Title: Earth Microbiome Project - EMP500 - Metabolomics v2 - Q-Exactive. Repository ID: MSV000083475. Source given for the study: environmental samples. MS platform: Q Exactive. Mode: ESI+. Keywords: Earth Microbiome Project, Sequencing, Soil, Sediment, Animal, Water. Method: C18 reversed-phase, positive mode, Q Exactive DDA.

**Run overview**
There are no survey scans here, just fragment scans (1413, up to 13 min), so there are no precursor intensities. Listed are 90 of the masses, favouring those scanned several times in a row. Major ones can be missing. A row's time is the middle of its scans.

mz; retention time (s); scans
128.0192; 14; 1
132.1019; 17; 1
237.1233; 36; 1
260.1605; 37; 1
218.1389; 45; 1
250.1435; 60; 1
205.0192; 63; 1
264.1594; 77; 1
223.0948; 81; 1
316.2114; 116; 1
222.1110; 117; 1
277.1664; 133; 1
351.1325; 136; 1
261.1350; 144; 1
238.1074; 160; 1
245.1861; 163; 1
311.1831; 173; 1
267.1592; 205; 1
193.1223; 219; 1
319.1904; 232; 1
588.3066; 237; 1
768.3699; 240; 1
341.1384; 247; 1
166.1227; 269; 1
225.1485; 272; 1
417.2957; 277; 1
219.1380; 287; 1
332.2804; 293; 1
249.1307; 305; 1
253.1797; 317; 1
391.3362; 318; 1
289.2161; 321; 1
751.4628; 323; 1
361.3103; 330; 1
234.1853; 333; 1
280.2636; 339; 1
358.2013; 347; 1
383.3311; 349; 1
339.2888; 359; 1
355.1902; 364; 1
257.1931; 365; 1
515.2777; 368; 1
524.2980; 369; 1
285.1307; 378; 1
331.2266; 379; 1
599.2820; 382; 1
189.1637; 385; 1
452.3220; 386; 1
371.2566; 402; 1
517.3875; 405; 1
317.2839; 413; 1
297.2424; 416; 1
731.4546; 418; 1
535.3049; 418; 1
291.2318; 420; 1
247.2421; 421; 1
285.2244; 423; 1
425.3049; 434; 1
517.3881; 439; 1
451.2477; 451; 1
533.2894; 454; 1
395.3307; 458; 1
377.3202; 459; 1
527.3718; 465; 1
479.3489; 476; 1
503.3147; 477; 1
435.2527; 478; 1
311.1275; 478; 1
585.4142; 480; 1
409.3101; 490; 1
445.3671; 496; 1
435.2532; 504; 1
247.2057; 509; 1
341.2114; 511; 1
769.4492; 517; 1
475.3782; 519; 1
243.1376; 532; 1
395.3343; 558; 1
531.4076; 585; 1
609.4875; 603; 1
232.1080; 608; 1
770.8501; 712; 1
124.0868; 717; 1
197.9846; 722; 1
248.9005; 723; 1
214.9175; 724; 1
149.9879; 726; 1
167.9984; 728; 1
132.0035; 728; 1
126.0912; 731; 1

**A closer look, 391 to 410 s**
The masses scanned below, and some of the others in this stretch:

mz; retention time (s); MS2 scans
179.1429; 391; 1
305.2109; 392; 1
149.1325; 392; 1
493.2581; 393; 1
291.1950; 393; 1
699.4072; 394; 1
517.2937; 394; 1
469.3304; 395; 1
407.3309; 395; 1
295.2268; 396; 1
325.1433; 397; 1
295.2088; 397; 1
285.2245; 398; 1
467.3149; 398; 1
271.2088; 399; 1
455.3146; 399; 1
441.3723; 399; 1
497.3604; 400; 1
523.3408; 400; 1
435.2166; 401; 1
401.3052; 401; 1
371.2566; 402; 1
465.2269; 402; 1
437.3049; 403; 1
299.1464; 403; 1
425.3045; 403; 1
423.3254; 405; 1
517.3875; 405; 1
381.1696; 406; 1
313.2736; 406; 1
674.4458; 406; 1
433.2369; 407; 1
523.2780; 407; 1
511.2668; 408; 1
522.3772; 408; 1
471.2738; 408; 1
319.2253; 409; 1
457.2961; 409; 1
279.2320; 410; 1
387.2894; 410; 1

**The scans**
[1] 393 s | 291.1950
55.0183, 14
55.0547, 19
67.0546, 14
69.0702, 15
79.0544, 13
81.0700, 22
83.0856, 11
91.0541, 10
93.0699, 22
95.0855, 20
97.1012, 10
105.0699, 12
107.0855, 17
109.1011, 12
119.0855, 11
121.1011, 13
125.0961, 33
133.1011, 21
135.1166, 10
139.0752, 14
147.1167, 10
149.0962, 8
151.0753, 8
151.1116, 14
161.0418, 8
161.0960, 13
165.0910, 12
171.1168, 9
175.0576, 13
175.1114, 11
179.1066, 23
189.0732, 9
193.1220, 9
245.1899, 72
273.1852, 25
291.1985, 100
Assigned ions: 273.1852 C18H25O2+, 245.1899 C17H25O+, 179.1066 C11H15O2+, 125.0961 C8H13O+. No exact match. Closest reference: FA 18:4;O ([M+H-H2O]+ 275.2006), shifted by +15.9949 (+O). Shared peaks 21, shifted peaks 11. That gives C18H27O3+. The scaffold is a hypothesis.

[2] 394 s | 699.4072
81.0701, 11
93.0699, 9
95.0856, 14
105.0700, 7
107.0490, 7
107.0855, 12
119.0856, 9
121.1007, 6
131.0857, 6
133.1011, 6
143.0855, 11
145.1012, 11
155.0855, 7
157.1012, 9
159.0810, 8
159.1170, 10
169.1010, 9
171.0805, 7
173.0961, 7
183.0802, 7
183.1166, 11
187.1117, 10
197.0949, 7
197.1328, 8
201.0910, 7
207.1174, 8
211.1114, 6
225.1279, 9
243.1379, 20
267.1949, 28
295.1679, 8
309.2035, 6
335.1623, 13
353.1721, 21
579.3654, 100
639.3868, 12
Peaks explained: 579.3654 C34H52NaO6+, 353.1721 C20H26NaO4+, 267.1949 C16H27O3+. C38H60NaO10+; most likely C38H60O10 as [M+Na]+. No structure assigned. Likely class: Prenol lipids.

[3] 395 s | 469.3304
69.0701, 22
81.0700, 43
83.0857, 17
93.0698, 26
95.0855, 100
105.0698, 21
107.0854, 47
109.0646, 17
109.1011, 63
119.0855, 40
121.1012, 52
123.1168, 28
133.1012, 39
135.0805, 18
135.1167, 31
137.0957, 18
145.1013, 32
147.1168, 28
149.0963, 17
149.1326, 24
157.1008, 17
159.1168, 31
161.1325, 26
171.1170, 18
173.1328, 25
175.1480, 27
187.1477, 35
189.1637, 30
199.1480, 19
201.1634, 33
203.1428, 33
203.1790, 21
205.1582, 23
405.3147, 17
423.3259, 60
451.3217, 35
[M+H]+ of C30H44O4; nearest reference CC1(C(=O)O)CCC2(C)CCC3(C)C(=C2C1)CC(=O)C1C2(C)CCC(=O)C(C)(C)C2CCC13C, or a close isomer.

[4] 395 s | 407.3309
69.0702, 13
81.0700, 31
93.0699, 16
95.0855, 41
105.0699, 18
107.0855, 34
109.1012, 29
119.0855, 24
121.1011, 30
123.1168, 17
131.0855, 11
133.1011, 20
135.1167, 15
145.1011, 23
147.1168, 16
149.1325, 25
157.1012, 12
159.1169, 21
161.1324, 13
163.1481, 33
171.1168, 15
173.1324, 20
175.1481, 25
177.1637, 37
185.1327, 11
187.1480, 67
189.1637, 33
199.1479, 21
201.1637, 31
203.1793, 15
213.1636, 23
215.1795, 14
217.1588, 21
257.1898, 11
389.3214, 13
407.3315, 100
Assigned product ions: 187.1480 C14H19+, 177.1637 C13H21+, 107.0855 C8H11+, 95.0855 C7H11+. Ion formula C29H43O+; adduct and structure open.

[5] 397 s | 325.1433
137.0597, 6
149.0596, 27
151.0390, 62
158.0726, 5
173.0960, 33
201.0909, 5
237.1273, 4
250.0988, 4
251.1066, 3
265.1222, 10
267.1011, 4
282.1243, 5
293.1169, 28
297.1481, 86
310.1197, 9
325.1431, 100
Ion formula C20H21O4+; adduct and structure open.

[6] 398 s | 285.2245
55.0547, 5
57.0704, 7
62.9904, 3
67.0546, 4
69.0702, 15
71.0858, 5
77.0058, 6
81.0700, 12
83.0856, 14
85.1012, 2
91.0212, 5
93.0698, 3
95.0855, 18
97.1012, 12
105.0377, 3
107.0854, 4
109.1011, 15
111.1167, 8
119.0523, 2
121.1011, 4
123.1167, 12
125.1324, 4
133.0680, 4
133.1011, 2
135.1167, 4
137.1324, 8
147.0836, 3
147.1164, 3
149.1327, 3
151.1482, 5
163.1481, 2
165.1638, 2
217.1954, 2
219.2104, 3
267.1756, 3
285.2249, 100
Formula candidates: C17H33OS+, score 0.45. By mass alone: 123.1167 C9H15+, 109.1011 C8H13+, 95.0855 C7H11+, 83.0856 C6H11+, 69.0702 C5H9+.

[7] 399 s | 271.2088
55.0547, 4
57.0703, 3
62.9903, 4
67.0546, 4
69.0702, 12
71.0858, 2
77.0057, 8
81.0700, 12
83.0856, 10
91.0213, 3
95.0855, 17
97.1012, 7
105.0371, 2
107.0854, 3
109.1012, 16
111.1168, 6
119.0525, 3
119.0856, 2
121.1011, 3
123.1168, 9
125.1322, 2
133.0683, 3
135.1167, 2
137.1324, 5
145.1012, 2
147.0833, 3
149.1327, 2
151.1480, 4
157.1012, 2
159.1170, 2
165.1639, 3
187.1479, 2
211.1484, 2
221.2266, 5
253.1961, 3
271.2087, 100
C16H31OS+; most likely C16H30OS as [M+H]+. No structure assigned.

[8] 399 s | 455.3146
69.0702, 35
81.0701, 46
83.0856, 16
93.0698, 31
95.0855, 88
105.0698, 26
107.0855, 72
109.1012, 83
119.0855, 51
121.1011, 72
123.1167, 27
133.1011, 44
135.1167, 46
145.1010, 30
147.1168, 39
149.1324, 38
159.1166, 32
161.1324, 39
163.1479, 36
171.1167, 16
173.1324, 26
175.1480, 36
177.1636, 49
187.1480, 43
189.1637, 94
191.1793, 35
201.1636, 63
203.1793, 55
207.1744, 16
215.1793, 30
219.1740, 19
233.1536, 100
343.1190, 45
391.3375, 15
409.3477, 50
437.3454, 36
Fragment formulas: 233.1536 C15H21O2+, 189.1637 C14H21+. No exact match. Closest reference: 3-O-acetyl-11-hydroxy-beta-boswellic acid, CC(=O)OC1CCC2(C)C(CCC3(C)C2C(O)C=C2C4C(C)C(C)CCC4(C)CCC23C)C1(C)C(=O)O ([M+H-H2O]+ 497.3625), shifted by -42.0470 (-C3H6). (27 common, 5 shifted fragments) Ion formula C29H43O4+. Treat the relationship as a lead only.

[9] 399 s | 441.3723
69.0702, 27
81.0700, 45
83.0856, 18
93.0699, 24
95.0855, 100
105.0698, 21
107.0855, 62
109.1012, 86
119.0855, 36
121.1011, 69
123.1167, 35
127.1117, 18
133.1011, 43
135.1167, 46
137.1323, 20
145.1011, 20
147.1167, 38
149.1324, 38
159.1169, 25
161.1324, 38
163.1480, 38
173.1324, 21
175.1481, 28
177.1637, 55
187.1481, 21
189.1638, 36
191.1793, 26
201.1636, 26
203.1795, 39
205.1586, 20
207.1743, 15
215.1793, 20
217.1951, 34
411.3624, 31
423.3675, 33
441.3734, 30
Ion formula C30H49O2+; adduct and structure open. Likely class: Prenol lipids.

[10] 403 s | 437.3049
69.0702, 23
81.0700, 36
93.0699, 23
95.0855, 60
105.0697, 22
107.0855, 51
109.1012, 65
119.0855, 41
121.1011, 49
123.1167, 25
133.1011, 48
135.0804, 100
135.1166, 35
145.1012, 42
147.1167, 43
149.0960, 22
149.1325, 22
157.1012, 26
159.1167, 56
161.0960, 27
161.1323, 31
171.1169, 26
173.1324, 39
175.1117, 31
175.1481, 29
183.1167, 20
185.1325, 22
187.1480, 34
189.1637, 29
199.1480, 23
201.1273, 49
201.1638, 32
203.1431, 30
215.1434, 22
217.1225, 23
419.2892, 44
Fragments: 135.0804 C9H11O+, 109.1012 C8H13+, 95.0855 C7H11+. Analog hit: enoxolone | CC1(C(=O)O)CCC2(C)CCC3(C)C(=CC(=O)C4C5(C)CCC(O)C(C)(C)C5CCC43C)C2C1 | [M+H-H2O]+ | delta -16.0313 | -CH4. (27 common, 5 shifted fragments) Ion formula C29H41O3+. The link is tentative.

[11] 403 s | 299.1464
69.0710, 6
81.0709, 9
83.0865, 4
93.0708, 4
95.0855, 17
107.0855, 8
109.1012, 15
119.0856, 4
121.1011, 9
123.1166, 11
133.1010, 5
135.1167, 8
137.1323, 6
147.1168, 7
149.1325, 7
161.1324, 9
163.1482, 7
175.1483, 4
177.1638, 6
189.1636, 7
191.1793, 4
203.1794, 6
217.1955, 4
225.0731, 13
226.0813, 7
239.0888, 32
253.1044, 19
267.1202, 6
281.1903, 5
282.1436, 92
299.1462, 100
Ion formula C19H23OS+; adduct and structure open.

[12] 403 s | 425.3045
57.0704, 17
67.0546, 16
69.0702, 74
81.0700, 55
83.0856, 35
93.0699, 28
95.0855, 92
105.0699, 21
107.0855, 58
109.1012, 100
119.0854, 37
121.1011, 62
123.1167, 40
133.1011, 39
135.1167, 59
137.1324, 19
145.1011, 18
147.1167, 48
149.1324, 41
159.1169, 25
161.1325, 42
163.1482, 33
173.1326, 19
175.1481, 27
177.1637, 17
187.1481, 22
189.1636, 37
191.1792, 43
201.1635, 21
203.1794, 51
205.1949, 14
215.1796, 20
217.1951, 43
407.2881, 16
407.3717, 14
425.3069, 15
Ion formula C28H41O3+; adduct and structure open.

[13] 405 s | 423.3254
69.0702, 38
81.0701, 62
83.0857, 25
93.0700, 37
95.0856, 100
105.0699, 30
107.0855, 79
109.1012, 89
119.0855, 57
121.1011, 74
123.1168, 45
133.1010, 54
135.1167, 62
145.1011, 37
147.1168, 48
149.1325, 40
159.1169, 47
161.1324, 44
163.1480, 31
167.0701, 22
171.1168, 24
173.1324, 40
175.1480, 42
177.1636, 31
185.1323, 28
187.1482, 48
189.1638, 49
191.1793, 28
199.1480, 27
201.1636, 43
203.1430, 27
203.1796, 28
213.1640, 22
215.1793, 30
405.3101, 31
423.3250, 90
Assigned product ions: 109.1012 C8H13+, 95.0856 C7H11+. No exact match. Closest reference: Trametenolic acid, CC(C)=CCCC(C(=O)O)C1CCC2(C)C3=C(CCC12C)C1(C)CCC(O)C(C)(C)C1CC3 ([M+H-H2O]+ 439.3571), shifted by -16.0313 (-CH4). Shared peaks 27, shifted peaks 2. Ion formula C29H43O2+. The link is tentative.

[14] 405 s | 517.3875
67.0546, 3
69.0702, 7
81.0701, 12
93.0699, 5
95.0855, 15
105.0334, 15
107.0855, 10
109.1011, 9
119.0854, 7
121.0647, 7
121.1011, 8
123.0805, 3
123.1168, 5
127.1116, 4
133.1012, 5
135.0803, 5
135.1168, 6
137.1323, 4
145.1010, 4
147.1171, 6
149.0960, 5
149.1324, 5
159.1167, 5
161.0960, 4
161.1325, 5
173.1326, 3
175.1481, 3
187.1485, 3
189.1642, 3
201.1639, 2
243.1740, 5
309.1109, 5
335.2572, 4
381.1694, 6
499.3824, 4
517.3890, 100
Fragments: 109.1011 C8H13+, 107.0855 C8H11+, 95.0855 C7H11+, 81.0701 C6H9+. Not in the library, but it fragments like a known compound (CC(C(O)C=CC(C)(C)O)C1CCC2(C)C3C(=O)C=C4C(CCC(O)C4(C)C)C3(C)CCC12C) offset by +44.0262 = +C2H4O. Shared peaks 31, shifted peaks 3. Ion C32H53O5+, neutral C32H52O5. Treat the relationship as a lead only.

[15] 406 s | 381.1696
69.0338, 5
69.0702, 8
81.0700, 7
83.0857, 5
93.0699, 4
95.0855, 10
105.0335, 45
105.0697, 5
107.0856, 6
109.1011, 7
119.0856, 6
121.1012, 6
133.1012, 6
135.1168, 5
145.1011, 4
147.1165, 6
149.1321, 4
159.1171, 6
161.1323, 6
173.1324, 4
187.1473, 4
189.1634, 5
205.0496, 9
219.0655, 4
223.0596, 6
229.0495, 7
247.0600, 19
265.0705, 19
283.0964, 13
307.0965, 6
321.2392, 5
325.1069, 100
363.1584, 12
Peaks explained: 325.1069 C19H17O5+, 247.0600 C13H11O5+, 105.0335 C7H5O+. Ion formula C23H25O5+; adduct and structure open.

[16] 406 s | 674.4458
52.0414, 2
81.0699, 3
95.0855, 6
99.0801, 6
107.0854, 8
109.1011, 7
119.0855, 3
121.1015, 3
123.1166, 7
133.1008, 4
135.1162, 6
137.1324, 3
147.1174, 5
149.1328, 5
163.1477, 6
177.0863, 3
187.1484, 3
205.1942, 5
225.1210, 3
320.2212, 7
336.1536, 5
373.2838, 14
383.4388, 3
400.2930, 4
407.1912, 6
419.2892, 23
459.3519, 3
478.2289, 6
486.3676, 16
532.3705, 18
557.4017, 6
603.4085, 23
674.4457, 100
By mass alone: 163.1477 C12H19+, 123.1166 C9H15+, 109.1011 C8H13+, 107.0854 C8H11+, 99.0801 C6H11O+.

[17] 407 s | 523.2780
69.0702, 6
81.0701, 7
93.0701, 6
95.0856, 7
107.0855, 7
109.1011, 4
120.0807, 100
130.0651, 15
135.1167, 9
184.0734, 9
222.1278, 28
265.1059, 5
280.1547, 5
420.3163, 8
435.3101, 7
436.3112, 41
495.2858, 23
By mass alone: 130.0651 C9H8N+, 120.0807 C8H10N+, 107.0855 C8H11+, 95.0856 C7H11+, 81.0701 C6H9+.

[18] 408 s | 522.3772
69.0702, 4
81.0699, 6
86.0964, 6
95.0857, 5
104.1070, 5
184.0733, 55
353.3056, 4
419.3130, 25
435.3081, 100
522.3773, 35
By mass alone: 104.1070 C5H14NO+, 86.0964 C5H12N+, 81.0699 C6H9+.

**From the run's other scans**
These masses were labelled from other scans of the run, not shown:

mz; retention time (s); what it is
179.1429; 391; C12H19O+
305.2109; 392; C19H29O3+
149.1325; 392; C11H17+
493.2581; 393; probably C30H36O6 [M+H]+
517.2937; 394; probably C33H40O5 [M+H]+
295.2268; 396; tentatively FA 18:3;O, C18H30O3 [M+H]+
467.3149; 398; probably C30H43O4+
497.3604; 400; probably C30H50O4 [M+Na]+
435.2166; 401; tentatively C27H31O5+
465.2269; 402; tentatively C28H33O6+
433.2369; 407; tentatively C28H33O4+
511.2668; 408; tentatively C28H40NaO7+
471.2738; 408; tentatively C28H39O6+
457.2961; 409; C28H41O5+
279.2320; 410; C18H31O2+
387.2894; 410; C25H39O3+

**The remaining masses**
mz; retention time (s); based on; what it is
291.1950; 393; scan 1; C18H27O3+
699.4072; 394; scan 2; probably C38H60O10 [M+Na]+
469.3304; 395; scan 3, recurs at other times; tentatively CC1(C(=O)O)CCC2(C)CCC3(C)C(=C2C1)CC(=O)C1C2(C)CCC(=O)C(C)(C)C2CCC13C or an isomer, C30H44O4 [M+H]+ (perhaps background, or a peak's tail)
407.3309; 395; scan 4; C29H43O+
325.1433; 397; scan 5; C20H21O4+
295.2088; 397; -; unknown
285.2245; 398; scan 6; unknown
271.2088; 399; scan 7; probably C16H30OS [M+H]+
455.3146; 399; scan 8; C29H43O4+
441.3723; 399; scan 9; C30H49O2+
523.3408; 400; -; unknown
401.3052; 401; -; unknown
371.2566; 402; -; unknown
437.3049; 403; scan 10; C29H41O3+
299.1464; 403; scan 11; C19H23OS+
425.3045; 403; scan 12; C28H41O3+
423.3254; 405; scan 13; C29H43O2+
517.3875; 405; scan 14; C32H53O5+
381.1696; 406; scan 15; C23H25O5+
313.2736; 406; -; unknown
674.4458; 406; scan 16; unknown
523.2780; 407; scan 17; unknown
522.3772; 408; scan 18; unknown
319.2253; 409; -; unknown